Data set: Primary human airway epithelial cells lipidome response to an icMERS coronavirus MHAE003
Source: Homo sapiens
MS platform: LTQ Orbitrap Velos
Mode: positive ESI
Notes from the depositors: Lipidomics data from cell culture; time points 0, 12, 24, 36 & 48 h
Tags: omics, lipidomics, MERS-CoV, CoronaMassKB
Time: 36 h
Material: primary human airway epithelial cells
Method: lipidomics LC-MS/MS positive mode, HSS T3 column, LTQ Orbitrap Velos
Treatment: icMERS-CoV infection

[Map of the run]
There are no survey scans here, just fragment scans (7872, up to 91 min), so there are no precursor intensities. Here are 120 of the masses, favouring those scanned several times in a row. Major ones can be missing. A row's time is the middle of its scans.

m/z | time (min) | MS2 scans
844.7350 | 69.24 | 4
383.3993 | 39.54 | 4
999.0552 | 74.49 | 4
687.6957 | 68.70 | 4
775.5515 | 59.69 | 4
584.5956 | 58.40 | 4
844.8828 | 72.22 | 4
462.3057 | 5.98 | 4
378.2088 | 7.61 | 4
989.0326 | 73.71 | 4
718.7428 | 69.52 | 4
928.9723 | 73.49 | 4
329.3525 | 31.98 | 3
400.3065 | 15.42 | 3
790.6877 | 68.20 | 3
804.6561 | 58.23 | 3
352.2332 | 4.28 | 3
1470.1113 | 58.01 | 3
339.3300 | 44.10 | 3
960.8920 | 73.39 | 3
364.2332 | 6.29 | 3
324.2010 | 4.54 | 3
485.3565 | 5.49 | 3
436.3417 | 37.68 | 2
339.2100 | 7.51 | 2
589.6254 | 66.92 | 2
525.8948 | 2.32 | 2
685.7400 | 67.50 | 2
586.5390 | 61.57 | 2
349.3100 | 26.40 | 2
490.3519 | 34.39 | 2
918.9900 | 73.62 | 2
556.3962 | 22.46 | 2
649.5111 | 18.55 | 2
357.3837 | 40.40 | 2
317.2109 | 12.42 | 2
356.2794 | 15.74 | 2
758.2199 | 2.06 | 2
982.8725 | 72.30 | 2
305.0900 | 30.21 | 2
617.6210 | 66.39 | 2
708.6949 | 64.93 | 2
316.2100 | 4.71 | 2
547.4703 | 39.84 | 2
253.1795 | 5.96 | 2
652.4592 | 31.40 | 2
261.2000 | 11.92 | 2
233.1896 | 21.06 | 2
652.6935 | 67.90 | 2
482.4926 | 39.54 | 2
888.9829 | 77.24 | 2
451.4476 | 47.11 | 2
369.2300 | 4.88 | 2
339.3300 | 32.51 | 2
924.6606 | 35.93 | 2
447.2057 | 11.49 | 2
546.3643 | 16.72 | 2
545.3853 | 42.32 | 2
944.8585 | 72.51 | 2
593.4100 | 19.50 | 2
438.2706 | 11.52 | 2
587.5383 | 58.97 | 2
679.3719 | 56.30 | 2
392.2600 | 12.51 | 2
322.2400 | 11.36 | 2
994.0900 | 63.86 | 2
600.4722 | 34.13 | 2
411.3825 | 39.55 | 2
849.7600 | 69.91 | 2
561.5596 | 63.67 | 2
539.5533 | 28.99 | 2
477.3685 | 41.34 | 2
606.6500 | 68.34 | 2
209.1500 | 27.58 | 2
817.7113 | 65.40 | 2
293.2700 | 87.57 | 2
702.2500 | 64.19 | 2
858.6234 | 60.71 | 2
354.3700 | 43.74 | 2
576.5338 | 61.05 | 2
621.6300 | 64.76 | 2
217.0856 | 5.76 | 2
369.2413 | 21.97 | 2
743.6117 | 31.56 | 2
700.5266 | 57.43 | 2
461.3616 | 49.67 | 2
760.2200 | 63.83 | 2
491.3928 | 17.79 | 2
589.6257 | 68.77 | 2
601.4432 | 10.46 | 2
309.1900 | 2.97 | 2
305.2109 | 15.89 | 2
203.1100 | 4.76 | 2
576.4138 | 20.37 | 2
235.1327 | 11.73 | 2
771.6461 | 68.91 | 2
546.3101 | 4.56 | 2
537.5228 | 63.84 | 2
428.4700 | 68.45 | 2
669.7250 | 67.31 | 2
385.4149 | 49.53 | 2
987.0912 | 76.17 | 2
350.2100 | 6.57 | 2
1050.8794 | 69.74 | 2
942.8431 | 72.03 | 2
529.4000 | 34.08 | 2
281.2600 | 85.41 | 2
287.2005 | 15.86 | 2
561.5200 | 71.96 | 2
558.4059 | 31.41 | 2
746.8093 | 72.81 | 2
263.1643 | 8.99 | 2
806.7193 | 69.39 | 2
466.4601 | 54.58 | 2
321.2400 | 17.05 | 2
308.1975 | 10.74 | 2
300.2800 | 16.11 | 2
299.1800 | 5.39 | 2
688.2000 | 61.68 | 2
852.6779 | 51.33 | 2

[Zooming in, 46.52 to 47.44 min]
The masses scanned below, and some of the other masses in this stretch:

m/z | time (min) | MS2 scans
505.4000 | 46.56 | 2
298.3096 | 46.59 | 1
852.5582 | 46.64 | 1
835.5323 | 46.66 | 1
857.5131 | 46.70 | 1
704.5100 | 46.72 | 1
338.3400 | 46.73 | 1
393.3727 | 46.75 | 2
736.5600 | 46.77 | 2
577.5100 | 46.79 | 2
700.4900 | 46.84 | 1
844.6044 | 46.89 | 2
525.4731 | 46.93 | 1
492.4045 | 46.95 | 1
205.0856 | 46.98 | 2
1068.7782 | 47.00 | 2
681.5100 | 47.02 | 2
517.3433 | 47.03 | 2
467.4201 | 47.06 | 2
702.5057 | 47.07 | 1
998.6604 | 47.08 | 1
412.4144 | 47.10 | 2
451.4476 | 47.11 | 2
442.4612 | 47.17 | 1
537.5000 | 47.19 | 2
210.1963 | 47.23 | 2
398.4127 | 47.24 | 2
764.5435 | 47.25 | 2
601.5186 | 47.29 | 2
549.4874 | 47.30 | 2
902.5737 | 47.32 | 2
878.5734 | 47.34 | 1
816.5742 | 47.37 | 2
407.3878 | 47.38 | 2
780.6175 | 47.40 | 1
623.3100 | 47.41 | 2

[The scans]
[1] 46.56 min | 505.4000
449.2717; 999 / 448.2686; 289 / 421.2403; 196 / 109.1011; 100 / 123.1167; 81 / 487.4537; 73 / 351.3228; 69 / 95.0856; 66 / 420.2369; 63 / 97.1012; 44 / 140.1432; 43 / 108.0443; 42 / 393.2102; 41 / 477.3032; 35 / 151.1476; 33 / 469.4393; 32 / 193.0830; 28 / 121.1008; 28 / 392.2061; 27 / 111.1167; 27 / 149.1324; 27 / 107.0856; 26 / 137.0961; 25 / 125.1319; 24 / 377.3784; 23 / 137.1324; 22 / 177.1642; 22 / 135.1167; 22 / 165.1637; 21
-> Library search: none. Formula: undetermined. Fragments with one fitting formula: 123.1167 C9H15+, 109.1011 C8H13+, 95.0856 C7H11+.

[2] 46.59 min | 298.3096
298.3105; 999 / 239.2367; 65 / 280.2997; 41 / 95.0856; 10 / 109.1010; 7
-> C19H40NO+; most likely C19H39NO as [M+H]+. No structure assigned. Estimated probability 0.89.
Fragment ions: 298.3105 C19H40NO+ precursor; 280.2997 C19H38N+ (loss of H2O); 239.2367 C16H31O+ (loss of C3H9N); 109.1010 C8H13+; 95.0856 C7H11+

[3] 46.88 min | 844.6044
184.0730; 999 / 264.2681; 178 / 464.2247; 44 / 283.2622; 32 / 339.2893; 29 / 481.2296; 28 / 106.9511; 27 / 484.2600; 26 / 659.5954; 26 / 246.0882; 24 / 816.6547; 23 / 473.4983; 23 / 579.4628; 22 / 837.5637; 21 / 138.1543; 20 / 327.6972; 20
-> Probably PS 40:2, C46H86NO10P, as [M+H]+. Estimated probability 0.90.
Fragment ions: 264.2681 C18H34N+; 184.0730 C5H15NO4P+

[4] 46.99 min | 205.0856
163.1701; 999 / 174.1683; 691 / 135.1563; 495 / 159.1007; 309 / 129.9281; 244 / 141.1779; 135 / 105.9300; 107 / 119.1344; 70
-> Ion formula probably C12H13O3+. This scan alone may not settle the call. Some main peaks are unassigned, so the spectrum may be mixed.

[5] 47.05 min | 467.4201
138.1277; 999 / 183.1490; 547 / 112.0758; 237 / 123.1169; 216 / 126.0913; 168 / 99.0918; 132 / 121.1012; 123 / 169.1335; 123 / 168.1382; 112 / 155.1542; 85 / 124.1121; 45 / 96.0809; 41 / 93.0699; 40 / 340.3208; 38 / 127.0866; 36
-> C28H55N2O3+; most likely C28H54N2O3 as [M+H]+. No structure assigned. Estimated probability 0.86. Likely class: Fatty Acyls.
Fragment ions: 183.1490 C10H19N2O+; 169.1335 C9H17N2O+; 168.1382 C10H18NO+; 155.1542 C9H19N2+; 138.1277 C9H16N+; 126.0913 C7H12NO+; 124.1121 C8H14N+; 123.1169 C9H15+; 121.1012 C9H13+; 112.0758 C6H10NO+; 99.0918 C5H11N2+; 96.0809 C6H10N+; 93.0699 C7H9+

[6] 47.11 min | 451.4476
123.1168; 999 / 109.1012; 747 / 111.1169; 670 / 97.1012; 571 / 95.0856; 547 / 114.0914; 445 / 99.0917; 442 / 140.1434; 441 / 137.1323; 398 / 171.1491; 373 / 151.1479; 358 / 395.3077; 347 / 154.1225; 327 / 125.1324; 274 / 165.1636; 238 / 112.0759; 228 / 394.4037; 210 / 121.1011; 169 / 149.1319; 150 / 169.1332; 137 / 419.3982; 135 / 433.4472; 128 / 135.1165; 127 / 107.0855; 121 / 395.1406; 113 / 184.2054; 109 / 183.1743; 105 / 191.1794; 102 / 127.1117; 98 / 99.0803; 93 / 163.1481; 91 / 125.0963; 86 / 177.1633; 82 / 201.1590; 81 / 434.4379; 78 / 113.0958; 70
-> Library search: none. Formula: undetermined. Fragments with one fitting formula: 165.1636 C12H21+, 163.1481 C12H19+, 151.1479 C11H19+, 149.1319 C11H17+, 140.1434 C9H18N+, 137.1323 C10H17+, 135.1165 C10H15+, 125.1324 C9H17+, 123.1168 C9H15+, 121.1011 C9H13+, 111.1169 C8H15+, 109.1012 C8H13+, 107.0855 C8H11+, 99.0917 C5H11N2+, 97.1012 C7H13+, 95.0856 C7H11+.

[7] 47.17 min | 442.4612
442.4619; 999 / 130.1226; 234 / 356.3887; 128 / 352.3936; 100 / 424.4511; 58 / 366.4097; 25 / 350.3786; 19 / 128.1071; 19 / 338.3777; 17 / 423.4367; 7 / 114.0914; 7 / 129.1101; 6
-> Ion formula probably C28H60NO2+. Estimated probability 0.72.
Fragment ions: 442.4619 C28H60NO2+ precursor; 424.4511 C28H58NO+ (loss of H2O); 366.4097 C25H52N+ (loss of C3H8O2); 356.3887 C23H50NO+ (loss of C5H10O); 352.3936 C24H50N+ (loss of C4H10O2); 338.3777 C23H48N+; 130.1226 C7H16NO+; 128.1071 C7H14NO+

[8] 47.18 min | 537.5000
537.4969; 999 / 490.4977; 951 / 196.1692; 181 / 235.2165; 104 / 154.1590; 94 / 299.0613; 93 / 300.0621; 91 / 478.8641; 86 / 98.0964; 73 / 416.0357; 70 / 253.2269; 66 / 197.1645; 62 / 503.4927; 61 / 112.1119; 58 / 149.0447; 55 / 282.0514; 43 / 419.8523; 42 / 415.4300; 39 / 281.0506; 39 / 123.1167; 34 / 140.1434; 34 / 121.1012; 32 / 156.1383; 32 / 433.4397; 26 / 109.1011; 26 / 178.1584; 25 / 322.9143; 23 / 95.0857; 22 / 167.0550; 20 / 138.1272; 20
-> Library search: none. Formula: undetermined. Fragments with one fitting formula: 154.1590 C10H20N+, 112.1119 C7H14N+, 98.0964 C6H12N+.

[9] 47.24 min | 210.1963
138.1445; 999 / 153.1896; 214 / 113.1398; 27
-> Ion formula C12H24N3+; adduct and structure open. This scan alone may not settle the call. Some main peaks are unassigned, so the spectrum may be mixed.

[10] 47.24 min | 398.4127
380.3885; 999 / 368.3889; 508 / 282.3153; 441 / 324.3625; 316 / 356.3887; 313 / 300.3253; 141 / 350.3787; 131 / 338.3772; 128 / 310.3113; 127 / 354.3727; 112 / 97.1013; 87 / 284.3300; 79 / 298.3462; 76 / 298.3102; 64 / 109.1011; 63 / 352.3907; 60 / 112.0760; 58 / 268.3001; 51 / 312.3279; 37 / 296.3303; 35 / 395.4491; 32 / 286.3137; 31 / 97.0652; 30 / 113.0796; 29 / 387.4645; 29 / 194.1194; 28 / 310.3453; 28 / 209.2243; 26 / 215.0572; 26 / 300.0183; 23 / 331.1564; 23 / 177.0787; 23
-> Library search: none. Formula: undetermined. Fragments with one fitting formula: 109.1011 C8H13+, 97.1013 C7H13+.

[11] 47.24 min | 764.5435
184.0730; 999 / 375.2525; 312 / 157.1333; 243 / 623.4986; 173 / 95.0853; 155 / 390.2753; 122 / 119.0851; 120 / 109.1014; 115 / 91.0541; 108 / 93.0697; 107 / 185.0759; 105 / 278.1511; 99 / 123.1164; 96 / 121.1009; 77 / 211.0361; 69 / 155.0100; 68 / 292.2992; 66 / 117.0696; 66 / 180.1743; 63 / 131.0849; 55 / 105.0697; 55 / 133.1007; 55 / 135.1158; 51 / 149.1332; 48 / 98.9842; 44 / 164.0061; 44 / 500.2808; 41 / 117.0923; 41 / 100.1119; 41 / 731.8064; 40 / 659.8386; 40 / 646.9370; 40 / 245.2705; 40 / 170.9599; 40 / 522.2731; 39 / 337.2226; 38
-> Ion formula probably C40H79NO10P+. This scan alone may not settle the call. Estimated probability 0.69.
Fragment ions: 623.4986 C34H72O7P+; 390.2753 C20H41NO4P+; 375.2525 C23H35O4+; 292.2992 C20H38N+; 278.1511 C12H25NO4P+; 211.0361 C6H12O6P+; 184.0730 C5H15NO4P+; 180.1743 C12H22N+; 155.0100 C3H8O5P+; 149.1332 C11H17+; 135.1158 C10H15+; 133.1007 C10H13+; 131.0849 C10H11+; 123.1164 C9H15+; 121.1009 C9H13+; 119.0851 C9H11+; 117.0696 C9H9+; 109.1014 C8H13+; 105.0697 C8H9+; 98.9842 H4O4P+; 95.0853 C7H11+; 93.0697 C7H9+; 91.0541 C7H7+

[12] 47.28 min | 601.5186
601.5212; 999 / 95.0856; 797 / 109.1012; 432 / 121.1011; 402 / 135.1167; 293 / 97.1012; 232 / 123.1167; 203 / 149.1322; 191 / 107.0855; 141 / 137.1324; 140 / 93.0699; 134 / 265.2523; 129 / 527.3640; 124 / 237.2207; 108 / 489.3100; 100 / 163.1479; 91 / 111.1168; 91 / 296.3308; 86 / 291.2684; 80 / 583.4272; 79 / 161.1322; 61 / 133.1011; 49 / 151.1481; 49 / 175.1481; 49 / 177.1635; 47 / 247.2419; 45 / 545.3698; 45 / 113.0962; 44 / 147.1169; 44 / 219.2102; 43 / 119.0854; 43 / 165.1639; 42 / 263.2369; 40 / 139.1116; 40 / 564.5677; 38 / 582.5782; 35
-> C39H69O4+; most likely C39H70O5 as [M+H-H2O]+. No structure assigned. Estimated probability 0.91. Likely class: Glycerolipids.
Fragment ions: 601.5212 C39H69O4+ precursor; 291.2684 C20H35O+; 265.2523 C18H33O+; 263.2369 C18H31O+; 247.2419 C18H31+; 237.2207 C16H29O+; 219.2102 C16H27+; 177.1635 C13H21+; 175.1481 C13H19+; 165.1639 C12H21+; 163.1479 C12H19+; 161.1322 C12H17+; 151.1481 C11H19+; 149.1322 C11H17+; 147.1169 C11H15+; 139.1116 C9H15O+; 137.1324 C10H17+; 135.1167 C10H15+; 133.1011 C10H13+; 123.1167 C9H15+; 121.1011 C9H13+; 119.0854 C9H11+; 113.0962 C7H13O+; 111.1168 C8H15+; 109.1012 C8H13+; 107.0855 C8H11+; 97.1012 C7H13+; 95.0856 C7H11+; 93.0699 C7H9+

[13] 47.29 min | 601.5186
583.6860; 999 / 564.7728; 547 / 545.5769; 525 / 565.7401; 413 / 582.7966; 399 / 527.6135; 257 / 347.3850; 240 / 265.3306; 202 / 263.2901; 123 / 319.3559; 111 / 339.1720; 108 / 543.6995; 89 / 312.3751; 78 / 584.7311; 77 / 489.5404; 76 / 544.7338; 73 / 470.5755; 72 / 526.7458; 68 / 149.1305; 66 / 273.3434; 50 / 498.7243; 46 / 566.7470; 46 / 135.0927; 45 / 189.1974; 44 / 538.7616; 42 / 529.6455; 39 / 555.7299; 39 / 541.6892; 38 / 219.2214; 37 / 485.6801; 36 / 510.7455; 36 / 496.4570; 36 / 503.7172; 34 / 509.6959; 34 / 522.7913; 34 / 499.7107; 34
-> Ion formula C39H69O4+; adduct and structure open. This scan alone may not settle the call.

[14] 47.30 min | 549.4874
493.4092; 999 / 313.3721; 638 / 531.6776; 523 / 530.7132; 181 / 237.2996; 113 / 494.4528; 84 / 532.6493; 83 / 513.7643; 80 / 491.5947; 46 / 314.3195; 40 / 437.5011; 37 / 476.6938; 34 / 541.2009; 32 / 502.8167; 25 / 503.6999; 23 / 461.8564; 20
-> Ion formula C35H65O4+; adduct and structure open. This scan alone may not settle the call. Some main peaks are unassigned, so the spectrum may be mixed.

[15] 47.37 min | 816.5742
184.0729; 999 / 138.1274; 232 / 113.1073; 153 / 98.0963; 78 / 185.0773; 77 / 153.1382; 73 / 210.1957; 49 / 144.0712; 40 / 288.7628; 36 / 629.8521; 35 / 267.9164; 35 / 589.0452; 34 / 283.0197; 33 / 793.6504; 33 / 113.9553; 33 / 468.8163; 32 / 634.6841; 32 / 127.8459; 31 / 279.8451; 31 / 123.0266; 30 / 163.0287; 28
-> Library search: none. Formula: undetermined. Fragments with one fitting formula: 153.1382 C9H17N2+, 138.1274 C9H16N+, 113.1073 C6H13N2+, 98.0963 C6H12N+.

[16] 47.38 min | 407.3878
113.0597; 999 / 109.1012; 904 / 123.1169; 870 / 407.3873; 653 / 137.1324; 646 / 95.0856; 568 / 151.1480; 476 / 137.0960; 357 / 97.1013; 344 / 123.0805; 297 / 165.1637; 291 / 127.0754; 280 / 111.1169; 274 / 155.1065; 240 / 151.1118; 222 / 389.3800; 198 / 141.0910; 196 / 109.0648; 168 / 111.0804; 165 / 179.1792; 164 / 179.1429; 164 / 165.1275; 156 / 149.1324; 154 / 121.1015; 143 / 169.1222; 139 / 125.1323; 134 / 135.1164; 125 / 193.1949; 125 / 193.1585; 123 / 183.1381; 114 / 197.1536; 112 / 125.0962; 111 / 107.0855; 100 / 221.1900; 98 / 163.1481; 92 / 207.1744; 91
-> Ion formula C27H51O2+; adduct and structure open. Estimated probability 0.94.
Fragment ions: 407.3873 C27H51O2+ precursor; 389.3800 C27H49O+ (loss of H2O); 221.1900 C15H25O+; 207.1744 C14H23O+; 197.1536 C12H21O2+; 193.1949 C14H25+; 193.1585 C13H21O+; 183.1381 C11H19O2+; 179.1792 C13H23+; 179.1429 C12H19O+; 169.1222 C10H17O2+; 165.1637 C12H21+; 165.1275 C11H17O+; 163.1481 C12H19+; 155.1065 C9H15O2+; 151.1480 C11H19+; 151.1118 C10H15O+; 149.1324 C11H17+; 141.0910 C8H13O2+; 137.1324 C10H17+; 137.0960 C9H13O+; 135.1164 C10H15+; 127.0754 C7H11O2+; 125.1323 C9H17+; 125.0962 C8H13O+; 123.1169 C9H15+; 123.0805 C8H11O+; 121.1015 C9H13+; 113.0597 C6H9O2+; 111.1169 C8H15+; 111.0804 C7H11O+; 109.1012 C8H13+; 109.0648 C7H9O+; 107.0855 C8H11+; 97.1013 C7H13+; 95.0856 C7H11+

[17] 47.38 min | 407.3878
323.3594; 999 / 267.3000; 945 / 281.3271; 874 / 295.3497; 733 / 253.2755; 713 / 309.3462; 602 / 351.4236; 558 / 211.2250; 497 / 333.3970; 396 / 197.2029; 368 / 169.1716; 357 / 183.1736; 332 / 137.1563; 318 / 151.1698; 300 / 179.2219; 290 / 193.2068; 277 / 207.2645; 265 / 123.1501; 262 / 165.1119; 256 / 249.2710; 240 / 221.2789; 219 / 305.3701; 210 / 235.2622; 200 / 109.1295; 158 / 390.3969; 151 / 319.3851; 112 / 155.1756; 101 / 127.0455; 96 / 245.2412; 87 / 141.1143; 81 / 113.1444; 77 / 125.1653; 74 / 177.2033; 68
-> Ion formula C27H51O2+; adduct and structure open. This scan alone may not settle the call. Some main peaks are unassigned, so the spectrum may be mixed.

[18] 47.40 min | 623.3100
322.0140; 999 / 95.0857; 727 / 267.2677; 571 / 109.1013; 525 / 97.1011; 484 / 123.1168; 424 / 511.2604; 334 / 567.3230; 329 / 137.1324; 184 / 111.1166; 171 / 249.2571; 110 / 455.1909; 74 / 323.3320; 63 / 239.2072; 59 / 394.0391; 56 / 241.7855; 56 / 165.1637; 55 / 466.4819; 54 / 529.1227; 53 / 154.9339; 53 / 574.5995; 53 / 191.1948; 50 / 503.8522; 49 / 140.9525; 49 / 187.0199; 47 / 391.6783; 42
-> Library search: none. Formula: undetermined. Fragments with one fitting formula: 165.1637 C12H21+, 137.1324 C10H17+, 123.1168 C9H15+, 111.1166 C8H15+, 109.1013 C8H13+, 97.1011 C7H13+, 95.0857 C7H11+.

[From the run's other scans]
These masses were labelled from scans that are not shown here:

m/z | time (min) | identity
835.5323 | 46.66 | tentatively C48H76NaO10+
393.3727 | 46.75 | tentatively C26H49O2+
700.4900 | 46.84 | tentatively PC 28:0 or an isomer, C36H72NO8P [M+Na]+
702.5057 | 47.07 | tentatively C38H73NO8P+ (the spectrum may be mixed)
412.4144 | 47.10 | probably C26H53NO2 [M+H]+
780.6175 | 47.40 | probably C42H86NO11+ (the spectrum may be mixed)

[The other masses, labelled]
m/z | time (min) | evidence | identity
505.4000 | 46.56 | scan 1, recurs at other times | unknown (perhaps background, or a peak's tail)
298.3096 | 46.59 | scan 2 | probably C19H39NO [M+H]+
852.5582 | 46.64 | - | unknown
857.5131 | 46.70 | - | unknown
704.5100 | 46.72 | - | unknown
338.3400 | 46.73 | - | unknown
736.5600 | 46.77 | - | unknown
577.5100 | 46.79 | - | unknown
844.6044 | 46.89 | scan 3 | likely PS 40:2, C46H86NO10P [M+H]+
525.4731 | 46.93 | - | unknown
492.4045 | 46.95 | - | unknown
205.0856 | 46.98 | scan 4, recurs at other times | tentatively C12H13O3+ (the spectrum may be mixed) (perhaps background, or a peak's tail)
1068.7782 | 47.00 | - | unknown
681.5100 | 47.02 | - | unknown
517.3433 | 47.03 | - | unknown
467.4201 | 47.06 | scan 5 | probably C28H54N2O3 [M+H]+
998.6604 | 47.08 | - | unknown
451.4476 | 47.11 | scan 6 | unknown
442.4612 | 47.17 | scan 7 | tentatively C28H60NO2+
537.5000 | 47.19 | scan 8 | unknown
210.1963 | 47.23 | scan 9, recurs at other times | probably C12H24N3+ (the spectrum may be mixed) (perhaps background, or a peak's tail)
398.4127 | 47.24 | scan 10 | unknown
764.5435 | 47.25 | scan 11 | tentatively C40H79NO10P+
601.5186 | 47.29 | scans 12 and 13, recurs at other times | probably C39H70O5 [M+H-H2O]+ (perhaps background, or a peak's tail)
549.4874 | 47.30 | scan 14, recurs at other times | probably C35H65O4+ (the spectrum may be mixed) (perhaps background, or a peak's tail)
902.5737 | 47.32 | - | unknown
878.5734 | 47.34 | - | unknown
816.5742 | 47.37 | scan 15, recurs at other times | unknown (perhaps background, or a peak's tail)
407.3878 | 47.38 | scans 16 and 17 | C27H51O2+
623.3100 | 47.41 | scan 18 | unknown